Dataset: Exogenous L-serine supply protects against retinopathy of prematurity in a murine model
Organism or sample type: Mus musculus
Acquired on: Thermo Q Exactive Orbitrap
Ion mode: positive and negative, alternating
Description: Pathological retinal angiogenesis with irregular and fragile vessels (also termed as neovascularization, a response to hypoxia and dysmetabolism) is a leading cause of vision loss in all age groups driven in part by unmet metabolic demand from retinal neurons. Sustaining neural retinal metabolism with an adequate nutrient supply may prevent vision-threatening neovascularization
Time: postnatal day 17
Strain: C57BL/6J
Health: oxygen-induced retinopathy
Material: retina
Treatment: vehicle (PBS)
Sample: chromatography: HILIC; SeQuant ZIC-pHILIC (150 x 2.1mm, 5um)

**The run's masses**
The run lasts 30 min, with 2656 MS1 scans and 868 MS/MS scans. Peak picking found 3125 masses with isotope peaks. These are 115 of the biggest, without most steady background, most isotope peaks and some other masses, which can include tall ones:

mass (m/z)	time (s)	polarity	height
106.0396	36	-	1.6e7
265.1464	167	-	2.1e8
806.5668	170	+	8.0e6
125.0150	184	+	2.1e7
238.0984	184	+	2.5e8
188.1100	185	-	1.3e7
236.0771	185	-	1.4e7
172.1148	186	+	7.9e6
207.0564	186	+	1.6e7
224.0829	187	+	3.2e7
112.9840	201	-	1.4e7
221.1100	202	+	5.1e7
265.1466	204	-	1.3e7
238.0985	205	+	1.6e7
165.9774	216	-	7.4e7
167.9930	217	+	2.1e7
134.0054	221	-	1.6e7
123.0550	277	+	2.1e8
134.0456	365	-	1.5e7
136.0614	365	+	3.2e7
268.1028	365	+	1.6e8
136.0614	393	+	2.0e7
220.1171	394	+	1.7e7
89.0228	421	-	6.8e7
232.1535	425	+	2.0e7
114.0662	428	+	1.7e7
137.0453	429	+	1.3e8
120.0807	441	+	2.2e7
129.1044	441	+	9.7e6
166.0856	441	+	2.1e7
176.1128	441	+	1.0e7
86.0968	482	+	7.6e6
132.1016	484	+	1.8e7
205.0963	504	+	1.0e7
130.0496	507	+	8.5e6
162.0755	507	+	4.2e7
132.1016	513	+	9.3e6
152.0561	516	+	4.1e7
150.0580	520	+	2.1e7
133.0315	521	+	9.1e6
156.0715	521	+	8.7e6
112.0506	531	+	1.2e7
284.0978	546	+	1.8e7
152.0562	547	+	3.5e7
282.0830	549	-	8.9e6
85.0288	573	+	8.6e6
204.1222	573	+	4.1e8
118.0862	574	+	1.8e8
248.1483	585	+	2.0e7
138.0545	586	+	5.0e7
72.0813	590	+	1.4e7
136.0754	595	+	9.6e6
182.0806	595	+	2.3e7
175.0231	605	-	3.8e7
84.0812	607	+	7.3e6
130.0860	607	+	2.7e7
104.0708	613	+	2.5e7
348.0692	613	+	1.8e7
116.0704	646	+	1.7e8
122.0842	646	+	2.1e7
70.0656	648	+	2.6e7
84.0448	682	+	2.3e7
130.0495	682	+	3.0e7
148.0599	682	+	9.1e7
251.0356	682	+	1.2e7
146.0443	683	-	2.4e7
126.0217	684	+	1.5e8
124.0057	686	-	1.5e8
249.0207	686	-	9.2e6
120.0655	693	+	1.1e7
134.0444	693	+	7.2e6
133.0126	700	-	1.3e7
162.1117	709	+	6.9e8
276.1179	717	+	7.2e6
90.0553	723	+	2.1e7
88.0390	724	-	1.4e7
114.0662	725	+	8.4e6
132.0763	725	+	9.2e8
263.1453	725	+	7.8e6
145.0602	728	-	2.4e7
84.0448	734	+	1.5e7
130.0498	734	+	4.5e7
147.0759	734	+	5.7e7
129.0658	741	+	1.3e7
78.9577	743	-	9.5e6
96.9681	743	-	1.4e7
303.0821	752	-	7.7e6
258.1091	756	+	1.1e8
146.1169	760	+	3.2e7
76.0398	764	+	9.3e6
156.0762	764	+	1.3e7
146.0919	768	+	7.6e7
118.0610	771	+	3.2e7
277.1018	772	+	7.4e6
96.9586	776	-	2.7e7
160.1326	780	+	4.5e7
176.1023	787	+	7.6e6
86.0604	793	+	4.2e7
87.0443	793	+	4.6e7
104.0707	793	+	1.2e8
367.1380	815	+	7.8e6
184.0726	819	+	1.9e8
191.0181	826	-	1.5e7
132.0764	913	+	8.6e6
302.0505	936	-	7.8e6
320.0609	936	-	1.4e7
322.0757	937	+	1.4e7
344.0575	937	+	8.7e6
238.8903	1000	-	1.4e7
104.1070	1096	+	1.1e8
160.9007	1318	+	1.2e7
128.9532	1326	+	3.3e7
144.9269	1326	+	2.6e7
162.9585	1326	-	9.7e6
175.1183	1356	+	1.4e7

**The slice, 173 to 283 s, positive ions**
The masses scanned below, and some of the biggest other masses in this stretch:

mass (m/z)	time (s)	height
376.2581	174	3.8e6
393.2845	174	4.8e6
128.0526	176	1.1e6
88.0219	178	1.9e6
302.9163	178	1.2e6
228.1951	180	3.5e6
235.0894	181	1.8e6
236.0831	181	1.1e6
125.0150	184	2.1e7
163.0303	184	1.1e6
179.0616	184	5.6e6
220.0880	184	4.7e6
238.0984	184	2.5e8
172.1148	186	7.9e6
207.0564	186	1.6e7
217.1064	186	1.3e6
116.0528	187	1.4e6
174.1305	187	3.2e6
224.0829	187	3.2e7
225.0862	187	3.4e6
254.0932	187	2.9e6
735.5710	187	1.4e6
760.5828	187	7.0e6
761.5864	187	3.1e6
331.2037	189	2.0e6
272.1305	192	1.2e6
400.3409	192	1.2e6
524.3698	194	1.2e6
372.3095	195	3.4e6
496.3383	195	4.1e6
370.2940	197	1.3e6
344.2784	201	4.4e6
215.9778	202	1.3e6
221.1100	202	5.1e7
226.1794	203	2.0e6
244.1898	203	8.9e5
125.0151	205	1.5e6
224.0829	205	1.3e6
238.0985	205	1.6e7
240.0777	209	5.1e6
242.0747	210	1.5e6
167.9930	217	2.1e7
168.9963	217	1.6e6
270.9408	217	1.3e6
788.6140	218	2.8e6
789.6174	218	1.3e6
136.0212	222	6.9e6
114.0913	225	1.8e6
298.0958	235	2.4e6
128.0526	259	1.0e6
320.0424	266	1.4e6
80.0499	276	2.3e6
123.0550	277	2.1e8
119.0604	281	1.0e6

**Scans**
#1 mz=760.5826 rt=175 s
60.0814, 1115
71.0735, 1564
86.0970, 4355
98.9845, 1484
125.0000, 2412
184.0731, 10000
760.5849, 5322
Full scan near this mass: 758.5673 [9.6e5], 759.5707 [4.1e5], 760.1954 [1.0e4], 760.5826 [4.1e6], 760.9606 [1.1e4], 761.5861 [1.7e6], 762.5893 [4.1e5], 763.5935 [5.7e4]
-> Fragments are those of a phosphatidylcholine. Mass fits PC 34:1, C42H82NO8P, as [M+H]+.
Peaks:
- m/z 760.5849 C42H83NO8P+ precursor
- m/z 184.0731 C5H15NO4P+
- m/z 125.0000 C2H6O4P+
- m/z 98.9845 H4O4P+
- m/z 86.0970 C5H12N+
- m/z 60.0814 C3H10N+

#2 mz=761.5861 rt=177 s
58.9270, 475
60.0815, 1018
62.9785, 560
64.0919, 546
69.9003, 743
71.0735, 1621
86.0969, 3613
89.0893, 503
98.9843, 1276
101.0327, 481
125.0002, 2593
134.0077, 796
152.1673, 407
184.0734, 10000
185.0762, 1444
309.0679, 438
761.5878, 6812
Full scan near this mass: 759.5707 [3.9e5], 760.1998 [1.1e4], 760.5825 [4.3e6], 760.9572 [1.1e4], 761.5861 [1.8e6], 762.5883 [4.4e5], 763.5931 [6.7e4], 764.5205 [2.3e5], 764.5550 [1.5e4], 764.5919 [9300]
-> Ion formula C42H83NO8P+; adduct and structure open. Class: Glycerophospholipids. What was isolated is the M+1 isotope of that ion.

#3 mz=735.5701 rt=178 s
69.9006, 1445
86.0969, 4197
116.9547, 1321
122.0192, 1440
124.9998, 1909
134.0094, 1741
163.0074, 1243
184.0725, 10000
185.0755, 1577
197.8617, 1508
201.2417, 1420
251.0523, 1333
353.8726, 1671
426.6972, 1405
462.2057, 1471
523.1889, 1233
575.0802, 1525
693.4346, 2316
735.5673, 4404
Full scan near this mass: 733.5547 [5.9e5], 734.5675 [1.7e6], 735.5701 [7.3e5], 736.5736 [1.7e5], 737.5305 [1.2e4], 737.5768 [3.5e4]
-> Ion formula C40H81NO8P+; adduct and structure open. What was isolated is the M+1 isotope of that ion.

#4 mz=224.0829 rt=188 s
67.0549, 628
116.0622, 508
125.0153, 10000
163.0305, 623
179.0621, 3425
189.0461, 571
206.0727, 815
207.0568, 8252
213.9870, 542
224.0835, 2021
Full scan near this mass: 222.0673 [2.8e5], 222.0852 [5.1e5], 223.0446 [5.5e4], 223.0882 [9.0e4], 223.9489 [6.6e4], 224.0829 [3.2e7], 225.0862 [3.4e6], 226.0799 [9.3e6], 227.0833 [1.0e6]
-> Level 3: C12H14ClNO | [M+H]+ | Norketamine or isomer | NC1(c2ccccc2Cl)CCCCC1=O.
Peaks:
- m/z 224.0835 C12H15ClNO+ precursor
- m/z 207.0568 C12H12ClO+ (NH3 lost)
- m/z 206.0727 C12H13ClN+ (H2O lost)
- m/z 189.0461 C12H10Cl+ (H2O + NH3 lost)
- m/z 179.0621 C11H12Cl+ (CH3NO lost)
- m/z 163.0305 C10H8Cl+ (C2H7NO lost)
- m/z 125.0153 C7H6Cl+ (C5H9NO lost)
- m/z 67.0549 C5H7+

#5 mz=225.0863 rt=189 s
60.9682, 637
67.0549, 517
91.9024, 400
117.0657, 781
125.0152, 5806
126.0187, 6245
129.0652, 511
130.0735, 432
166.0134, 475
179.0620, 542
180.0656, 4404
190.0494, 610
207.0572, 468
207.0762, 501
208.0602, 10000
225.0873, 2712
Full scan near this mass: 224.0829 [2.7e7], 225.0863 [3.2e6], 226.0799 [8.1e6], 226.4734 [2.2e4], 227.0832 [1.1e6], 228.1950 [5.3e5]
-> Ion formula C12H15ClNO+; adduct and structure open. What was isolated is the M+1 isotope of that ion.

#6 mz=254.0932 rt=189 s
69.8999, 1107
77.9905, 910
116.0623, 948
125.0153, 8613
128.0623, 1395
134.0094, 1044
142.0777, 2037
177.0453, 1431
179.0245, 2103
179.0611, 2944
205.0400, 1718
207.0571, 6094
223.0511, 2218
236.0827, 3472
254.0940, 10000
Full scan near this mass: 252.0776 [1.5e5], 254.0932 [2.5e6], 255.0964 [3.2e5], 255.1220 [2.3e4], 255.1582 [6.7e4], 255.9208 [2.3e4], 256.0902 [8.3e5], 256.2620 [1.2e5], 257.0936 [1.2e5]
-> Ion C13H17ClNO2+, likely [M+H]+ of C13H16ClNO2; structure open.
Peaks:
- m/z 254.0940 C13H17ClNO2+ precursor
- m/z 236.0827 C13H15ClNO+ (H2O lost)
- m/z 223.0511 C12H12ClO2+ (CH5N lost)
- m/z 207.0571 C12H12ClO+ (CH5NO lost)
- m/z 142.0777 C11H10+•
- m/z 128.0623 C10H8+•
- m/z 125.0153 C7H6Cl+
- m/z 116.0623 C9H8+•
Possible structures for C13H16ClNO2 [M+H]+ (probability):
- Cyclohexanone, 2-(2-chlorophenyl)-6-hydroxy-2-(methylamino), CNC1(c2ccccc2Cl)CCCC(O)C1=O (0.29)
- CNC1(c2ccccc2Cl)CCC(O)CC1=O (0.10)
- 4-Hydroxyketamine, CNC1(c2ccccc2Cl)CC(O)CCC1=O (0.05)
- CNC1(c2c(O)cccc2Cl)CCCCC1=O (in silico) (0.04)
- something else (0.52)

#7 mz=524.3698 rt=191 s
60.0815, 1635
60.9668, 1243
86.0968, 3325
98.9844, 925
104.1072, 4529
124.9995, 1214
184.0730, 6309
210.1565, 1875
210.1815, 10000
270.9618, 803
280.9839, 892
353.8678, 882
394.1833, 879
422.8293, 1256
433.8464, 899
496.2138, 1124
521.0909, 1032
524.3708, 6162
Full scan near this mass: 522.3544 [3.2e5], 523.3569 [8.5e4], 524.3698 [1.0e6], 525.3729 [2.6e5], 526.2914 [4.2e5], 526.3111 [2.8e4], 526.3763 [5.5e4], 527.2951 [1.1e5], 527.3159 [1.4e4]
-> Fragments are those of a lysophosphatidylcholine. Mass fits LPC 18:0, C26H54NO7P, as [M+H]+.
Peaks:
- m/z 524.3708 C26H55NO7P+ precursor
- m/z 184.0730 C5H15NO4P+
- m/z 124.9995 C2H6O4P+
- m/z 104.1072 C5H14NO+
- m/z 98.9844 H4O4P+
- m/z 86.0968 C5H12N+
- m/z 60.0815 C3H10N+

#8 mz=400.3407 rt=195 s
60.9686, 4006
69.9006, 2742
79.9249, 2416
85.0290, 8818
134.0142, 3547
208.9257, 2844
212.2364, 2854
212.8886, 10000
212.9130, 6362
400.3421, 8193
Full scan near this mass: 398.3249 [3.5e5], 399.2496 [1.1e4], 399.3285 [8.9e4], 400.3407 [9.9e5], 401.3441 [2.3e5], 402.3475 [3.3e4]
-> Best ion formula, uncertain: C23H46NO4+. Much of the strong signal is not assigned to this ion.

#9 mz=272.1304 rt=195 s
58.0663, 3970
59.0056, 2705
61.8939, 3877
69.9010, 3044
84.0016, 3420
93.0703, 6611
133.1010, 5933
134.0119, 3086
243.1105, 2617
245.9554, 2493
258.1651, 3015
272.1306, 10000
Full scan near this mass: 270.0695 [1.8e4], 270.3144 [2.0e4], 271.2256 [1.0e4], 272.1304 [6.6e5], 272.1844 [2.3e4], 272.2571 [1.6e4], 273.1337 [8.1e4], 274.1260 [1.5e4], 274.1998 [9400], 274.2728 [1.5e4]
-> Ion formula C13H22NO3S+; adduct and structure open. This scan alone may not settle the call.

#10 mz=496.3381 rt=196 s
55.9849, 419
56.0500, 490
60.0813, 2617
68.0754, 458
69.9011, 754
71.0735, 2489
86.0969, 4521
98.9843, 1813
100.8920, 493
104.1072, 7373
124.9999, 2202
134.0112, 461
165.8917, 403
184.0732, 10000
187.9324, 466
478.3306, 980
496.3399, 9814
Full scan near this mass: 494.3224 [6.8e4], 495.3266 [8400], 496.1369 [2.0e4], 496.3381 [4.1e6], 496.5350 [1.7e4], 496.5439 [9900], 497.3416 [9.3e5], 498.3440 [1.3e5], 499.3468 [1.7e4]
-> LPC 16:0, C24H50NO7P, [M+H]+; lysophosphatidylcholine by its class-specific fragments.
Peaks:
- m/z 496.3399 C24H51NO7P+ precursor
- m/z 478.3306 C24H49NO6P+ (H2O lost)
- m/z 184.0732 C5H15NO4P+
- m/z 124.9999 C2H6O4P+
- m/z 104.1072 C5H14NO+
- m/z 98.9843 H4O4P+
- m/z 86.0969 C5H12N+
- m/z 60.0813 C3H10N+
- m/z 56.0500 C3H6N+

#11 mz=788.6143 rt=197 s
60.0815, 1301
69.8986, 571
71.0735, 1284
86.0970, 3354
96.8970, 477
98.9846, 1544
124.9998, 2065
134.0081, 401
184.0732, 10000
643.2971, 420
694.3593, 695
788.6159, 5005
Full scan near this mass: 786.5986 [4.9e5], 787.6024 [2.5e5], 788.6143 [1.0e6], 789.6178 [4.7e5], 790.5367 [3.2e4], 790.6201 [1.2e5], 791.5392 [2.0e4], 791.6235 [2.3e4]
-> [M+H]+ of PC 36:1, C44H86NO8P (rule-based lipid annotation).
Peaks:
- m/z 788.6159 C44H87NO8P+ precursor
- m/z 184.0732 C5H15NO4P+
- m/z 134.0081 C3H4NO5+
- m/z 124.9998 C2H6O4P+
- m/z 98.9846 H4O4P+
- m/z 86.0970 C5H12N+
- m/z 60.0815 C3H10N+

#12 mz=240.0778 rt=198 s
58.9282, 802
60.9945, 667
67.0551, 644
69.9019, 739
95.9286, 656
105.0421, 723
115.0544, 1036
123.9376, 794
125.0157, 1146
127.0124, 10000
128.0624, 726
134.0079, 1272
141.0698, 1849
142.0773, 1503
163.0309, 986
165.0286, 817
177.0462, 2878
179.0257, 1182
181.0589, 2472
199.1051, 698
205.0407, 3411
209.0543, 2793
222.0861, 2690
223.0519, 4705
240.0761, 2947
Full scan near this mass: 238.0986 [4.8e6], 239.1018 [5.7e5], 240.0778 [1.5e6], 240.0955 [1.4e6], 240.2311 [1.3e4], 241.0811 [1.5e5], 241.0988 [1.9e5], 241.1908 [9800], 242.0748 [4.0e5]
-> Best ion formula, uncertain: C12H15ClNO2+. The call may need more than this one scan.

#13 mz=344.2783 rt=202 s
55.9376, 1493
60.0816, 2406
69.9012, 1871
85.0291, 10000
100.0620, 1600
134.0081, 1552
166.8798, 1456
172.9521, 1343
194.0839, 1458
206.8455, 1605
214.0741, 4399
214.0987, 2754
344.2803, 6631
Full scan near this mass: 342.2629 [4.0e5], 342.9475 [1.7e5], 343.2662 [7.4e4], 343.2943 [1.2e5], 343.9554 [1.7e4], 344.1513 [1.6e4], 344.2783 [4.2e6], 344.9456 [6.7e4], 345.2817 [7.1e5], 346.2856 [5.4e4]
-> Best ion formula, uncertain: C19H38NO4+. Much of the strong signal is not assigned to this ion.

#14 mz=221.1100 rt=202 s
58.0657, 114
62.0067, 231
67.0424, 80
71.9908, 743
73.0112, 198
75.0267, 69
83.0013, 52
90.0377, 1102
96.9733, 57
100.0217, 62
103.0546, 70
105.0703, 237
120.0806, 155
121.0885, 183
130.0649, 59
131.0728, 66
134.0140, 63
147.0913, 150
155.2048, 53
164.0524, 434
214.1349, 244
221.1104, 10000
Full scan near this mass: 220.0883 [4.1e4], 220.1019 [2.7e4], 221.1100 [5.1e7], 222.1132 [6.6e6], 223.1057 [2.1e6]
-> C12H16N2S, seen as [M+H]+; assigned to Xylazine, Cc1cccc(C)c1NC1=NCCCS1.
Peaks:
- m/z 221.1104 C12H17N2S+ precursor
- m/z 164.0524 C9H10NS+ (C3H7N lost)
- m/z 147.0913 C9H11N2+ (C3H6S lost)
- m/z 130.0649 C9H8N+ (C3H9NS lost)
- m/z 121.0885 C8H11N+•
- m/z 120.0806 C8H10N+
- m/z 105.0703 C8H9+
- m/z 103.0546 C8H7+
- m/z 100.0217 C4H6NS+
- m/z 90.0377 C3H8NS+
- m/z 75.0267 C3H7S+
- m/z 73.0112 C3H5S+
- m/z 71.9908 C2H2NS+
- m/z 62.0067 CH4NS+
- m/z 58.0657 C3H8N+
Possible structures for C12H16N2S [M+H]+ (probability):
- Xylazine, Cc1cccc(C)c1NC1=NCCCS1 (0.93)
- something else (0.07)

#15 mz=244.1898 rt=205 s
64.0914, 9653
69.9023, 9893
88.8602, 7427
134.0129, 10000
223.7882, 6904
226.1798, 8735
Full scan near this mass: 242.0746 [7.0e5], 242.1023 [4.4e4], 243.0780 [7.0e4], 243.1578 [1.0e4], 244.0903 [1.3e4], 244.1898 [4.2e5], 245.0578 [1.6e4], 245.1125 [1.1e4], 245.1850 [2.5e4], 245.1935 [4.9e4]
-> Ion formula C13H26NO3+; adduct and structure open. This ion alone may not settle the call. Much of the strong signal is not assigned to this ion.

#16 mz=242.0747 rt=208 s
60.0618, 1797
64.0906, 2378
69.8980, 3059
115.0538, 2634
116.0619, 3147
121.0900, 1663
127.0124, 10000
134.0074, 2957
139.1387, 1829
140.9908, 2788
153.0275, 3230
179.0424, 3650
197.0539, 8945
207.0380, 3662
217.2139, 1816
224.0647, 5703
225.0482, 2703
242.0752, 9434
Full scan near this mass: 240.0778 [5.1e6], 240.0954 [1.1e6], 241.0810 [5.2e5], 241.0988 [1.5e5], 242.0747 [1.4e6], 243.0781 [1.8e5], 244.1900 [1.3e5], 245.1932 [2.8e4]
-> Best ion formula, uncertain: C12H15ClNO2+. What was isolated is the M+2 isotope of that ion.

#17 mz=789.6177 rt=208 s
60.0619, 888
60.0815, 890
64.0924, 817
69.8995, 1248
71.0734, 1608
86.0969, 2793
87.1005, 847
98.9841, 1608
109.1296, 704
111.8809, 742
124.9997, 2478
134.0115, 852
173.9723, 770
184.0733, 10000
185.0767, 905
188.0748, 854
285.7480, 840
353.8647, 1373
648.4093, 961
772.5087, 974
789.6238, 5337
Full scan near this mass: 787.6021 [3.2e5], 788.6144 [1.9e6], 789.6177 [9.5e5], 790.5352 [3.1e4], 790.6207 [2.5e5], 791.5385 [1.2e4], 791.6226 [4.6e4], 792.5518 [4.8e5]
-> A weak lead: PC 36:1, C44H86NO8P, [M+H]+. What was isolated is the M+1 isotope of that ion.

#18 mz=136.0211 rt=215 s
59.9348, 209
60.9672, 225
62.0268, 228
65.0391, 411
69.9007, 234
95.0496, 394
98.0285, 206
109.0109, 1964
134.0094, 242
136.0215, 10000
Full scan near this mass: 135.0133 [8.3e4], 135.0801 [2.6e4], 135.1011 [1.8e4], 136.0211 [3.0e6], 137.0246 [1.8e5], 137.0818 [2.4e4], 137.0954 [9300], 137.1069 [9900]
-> Ion formula C7H6NS+; adduct and structure open. Class: Benzothiazoles. This scan alone may not settle the call.
Peaks:
- m/z 136.0215 C7H6NS+ precursor
- m/z 109.0109 C6H5S+ (HCN lost)
- m/z 65.0391 C5H5+ (C2HNS lost)

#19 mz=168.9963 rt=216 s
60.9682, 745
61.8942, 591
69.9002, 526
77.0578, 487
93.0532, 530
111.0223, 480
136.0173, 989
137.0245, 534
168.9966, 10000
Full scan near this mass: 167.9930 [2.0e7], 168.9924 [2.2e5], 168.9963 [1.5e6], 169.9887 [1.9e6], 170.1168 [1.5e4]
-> Best ion formula, uncertain: C7H6NS2+. What was isolated is the M+1 isotope of that ion.

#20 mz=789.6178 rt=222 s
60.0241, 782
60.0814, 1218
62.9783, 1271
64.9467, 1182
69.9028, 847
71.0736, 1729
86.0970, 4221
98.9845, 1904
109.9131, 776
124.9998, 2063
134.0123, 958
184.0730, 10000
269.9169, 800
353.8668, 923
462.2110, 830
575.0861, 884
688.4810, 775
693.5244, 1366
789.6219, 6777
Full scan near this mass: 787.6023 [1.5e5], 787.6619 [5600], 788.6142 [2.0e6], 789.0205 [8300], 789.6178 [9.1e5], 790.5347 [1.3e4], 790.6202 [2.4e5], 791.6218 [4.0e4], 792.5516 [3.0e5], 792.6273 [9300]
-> Likely the lipid PC 36:1 (C44H86NO8P, [M+H]+). What was isolated is the M+1 isotope of that ion.

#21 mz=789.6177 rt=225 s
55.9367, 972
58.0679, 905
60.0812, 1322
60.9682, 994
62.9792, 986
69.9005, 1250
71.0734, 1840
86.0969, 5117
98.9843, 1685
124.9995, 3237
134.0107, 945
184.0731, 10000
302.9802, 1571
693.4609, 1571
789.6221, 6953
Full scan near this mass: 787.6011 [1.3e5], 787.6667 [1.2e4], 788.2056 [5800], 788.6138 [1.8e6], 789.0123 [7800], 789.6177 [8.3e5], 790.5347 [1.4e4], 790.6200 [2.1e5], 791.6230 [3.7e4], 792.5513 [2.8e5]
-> Likely the lipid PC 36:1 (C44H86NO8P, [M+H]+). What was isolated is the M+1 isotope of that ion.

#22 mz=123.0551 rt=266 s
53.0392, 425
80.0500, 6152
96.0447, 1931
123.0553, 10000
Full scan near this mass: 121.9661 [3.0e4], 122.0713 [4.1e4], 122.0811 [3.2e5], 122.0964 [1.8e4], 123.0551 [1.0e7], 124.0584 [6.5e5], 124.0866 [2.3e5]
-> Level 2: Nicotinamide | C6H6N2O | [M+H]+ | NC(=O)c1cccnc1. Compound class: Pyridines and derivatives.
Peaks:
- m/z 123.0553 C6H7N2O+ precursor
- m/z 96.0447 C5H6NO+ (HCN lost)
- m/z 80.0500 C5H6N+ (HNCO lost)
- m/z 53.0392 C4H5+ (C2H2N2O lost)

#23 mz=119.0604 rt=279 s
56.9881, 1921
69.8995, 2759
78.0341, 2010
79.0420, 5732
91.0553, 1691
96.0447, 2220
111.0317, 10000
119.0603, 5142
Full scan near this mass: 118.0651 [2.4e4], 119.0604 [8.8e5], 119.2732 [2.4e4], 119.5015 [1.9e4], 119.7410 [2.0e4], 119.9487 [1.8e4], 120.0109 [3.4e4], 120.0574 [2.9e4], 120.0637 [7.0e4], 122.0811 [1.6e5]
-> No formula scored well. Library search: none.

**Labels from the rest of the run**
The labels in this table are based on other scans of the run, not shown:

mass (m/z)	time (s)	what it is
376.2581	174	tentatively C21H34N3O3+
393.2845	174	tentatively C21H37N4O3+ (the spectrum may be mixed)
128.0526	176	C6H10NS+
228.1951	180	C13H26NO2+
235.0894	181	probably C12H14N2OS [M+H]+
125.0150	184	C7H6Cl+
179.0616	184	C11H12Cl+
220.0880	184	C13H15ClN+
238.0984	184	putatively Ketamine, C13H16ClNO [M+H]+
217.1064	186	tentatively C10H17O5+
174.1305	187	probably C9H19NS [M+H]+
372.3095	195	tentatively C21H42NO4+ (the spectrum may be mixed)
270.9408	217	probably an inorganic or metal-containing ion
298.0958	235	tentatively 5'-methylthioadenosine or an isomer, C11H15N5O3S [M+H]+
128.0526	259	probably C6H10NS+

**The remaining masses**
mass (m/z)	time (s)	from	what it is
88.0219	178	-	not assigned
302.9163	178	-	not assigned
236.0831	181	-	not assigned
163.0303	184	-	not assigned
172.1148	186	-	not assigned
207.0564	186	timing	probably [M+H-NH3]+ of the molecule that gives 224.0829 (tentatively Norketamine or an isomer)
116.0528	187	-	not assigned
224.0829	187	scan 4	tentatively Norketamine or an isomer, C12H14ClNO [M+H]+
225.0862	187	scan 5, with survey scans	probably an isotope peak of 224.0829
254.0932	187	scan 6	probably C13H16ClNO2 [M+H]+
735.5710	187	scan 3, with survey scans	probably an isotope peak of 734.5676
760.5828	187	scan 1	PC 34:1, C42H82NO8P [M+H]+
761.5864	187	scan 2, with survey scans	probably an isotope peak of 760.5828
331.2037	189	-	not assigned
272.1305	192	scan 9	probably C13H22NO3S+
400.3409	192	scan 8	tentatively C23H46NO4+ (the spectrum may be mixed)
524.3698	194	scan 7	LPC 18:0, C26H54NO7P [M+H]+
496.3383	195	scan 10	LPC 16:0, C24H50NO7P [M+H]+
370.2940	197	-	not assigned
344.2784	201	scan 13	tentatively C19H38NO4+ (the spectrum may be mixed)
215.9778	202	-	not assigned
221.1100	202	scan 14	Xylazine, C12H16N2S [M+H]+
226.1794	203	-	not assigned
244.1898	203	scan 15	probably C13H26NO3+ (the spectrum may be mixed)
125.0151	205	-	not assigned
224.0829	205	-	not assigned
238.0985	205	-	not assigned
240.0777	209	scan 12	tentatively C12H15ClNO2+
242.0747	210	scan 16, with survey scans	probably an isotope peak of 240.0777
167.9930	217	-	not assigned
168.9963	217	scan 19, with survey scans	probably an isotope peak of 167.9930
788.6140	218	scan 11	PC 36:1, C44H86NO8P [M+H]+
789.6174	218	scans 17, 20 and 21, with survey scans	probably an isotope peak of 788.6140
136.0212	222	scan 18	probably C7H6NS+
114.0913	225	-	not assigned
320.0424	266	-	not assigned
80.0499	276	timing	probably an in-source fragment of the molecule that gives 123.0550 (putatively Nicotinamide)
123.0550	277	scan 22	putatively Nicotinamide, C6H6N2O [M+H]+
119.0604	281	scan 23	not assigned

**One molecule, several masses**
- At 187 s, 2 masses probably come from one molecule, tentatively Norketamine or an isomer (C12H14ClNO): 224.0829 [M+H]+ and 207.0564 [M+H-NH3]+.
- At 277 s, 2 masses probably come from one molecule, putatively Nicotinamide (C6H6N2O): 123.0550 [M+H]+ and 80.0499 fragment.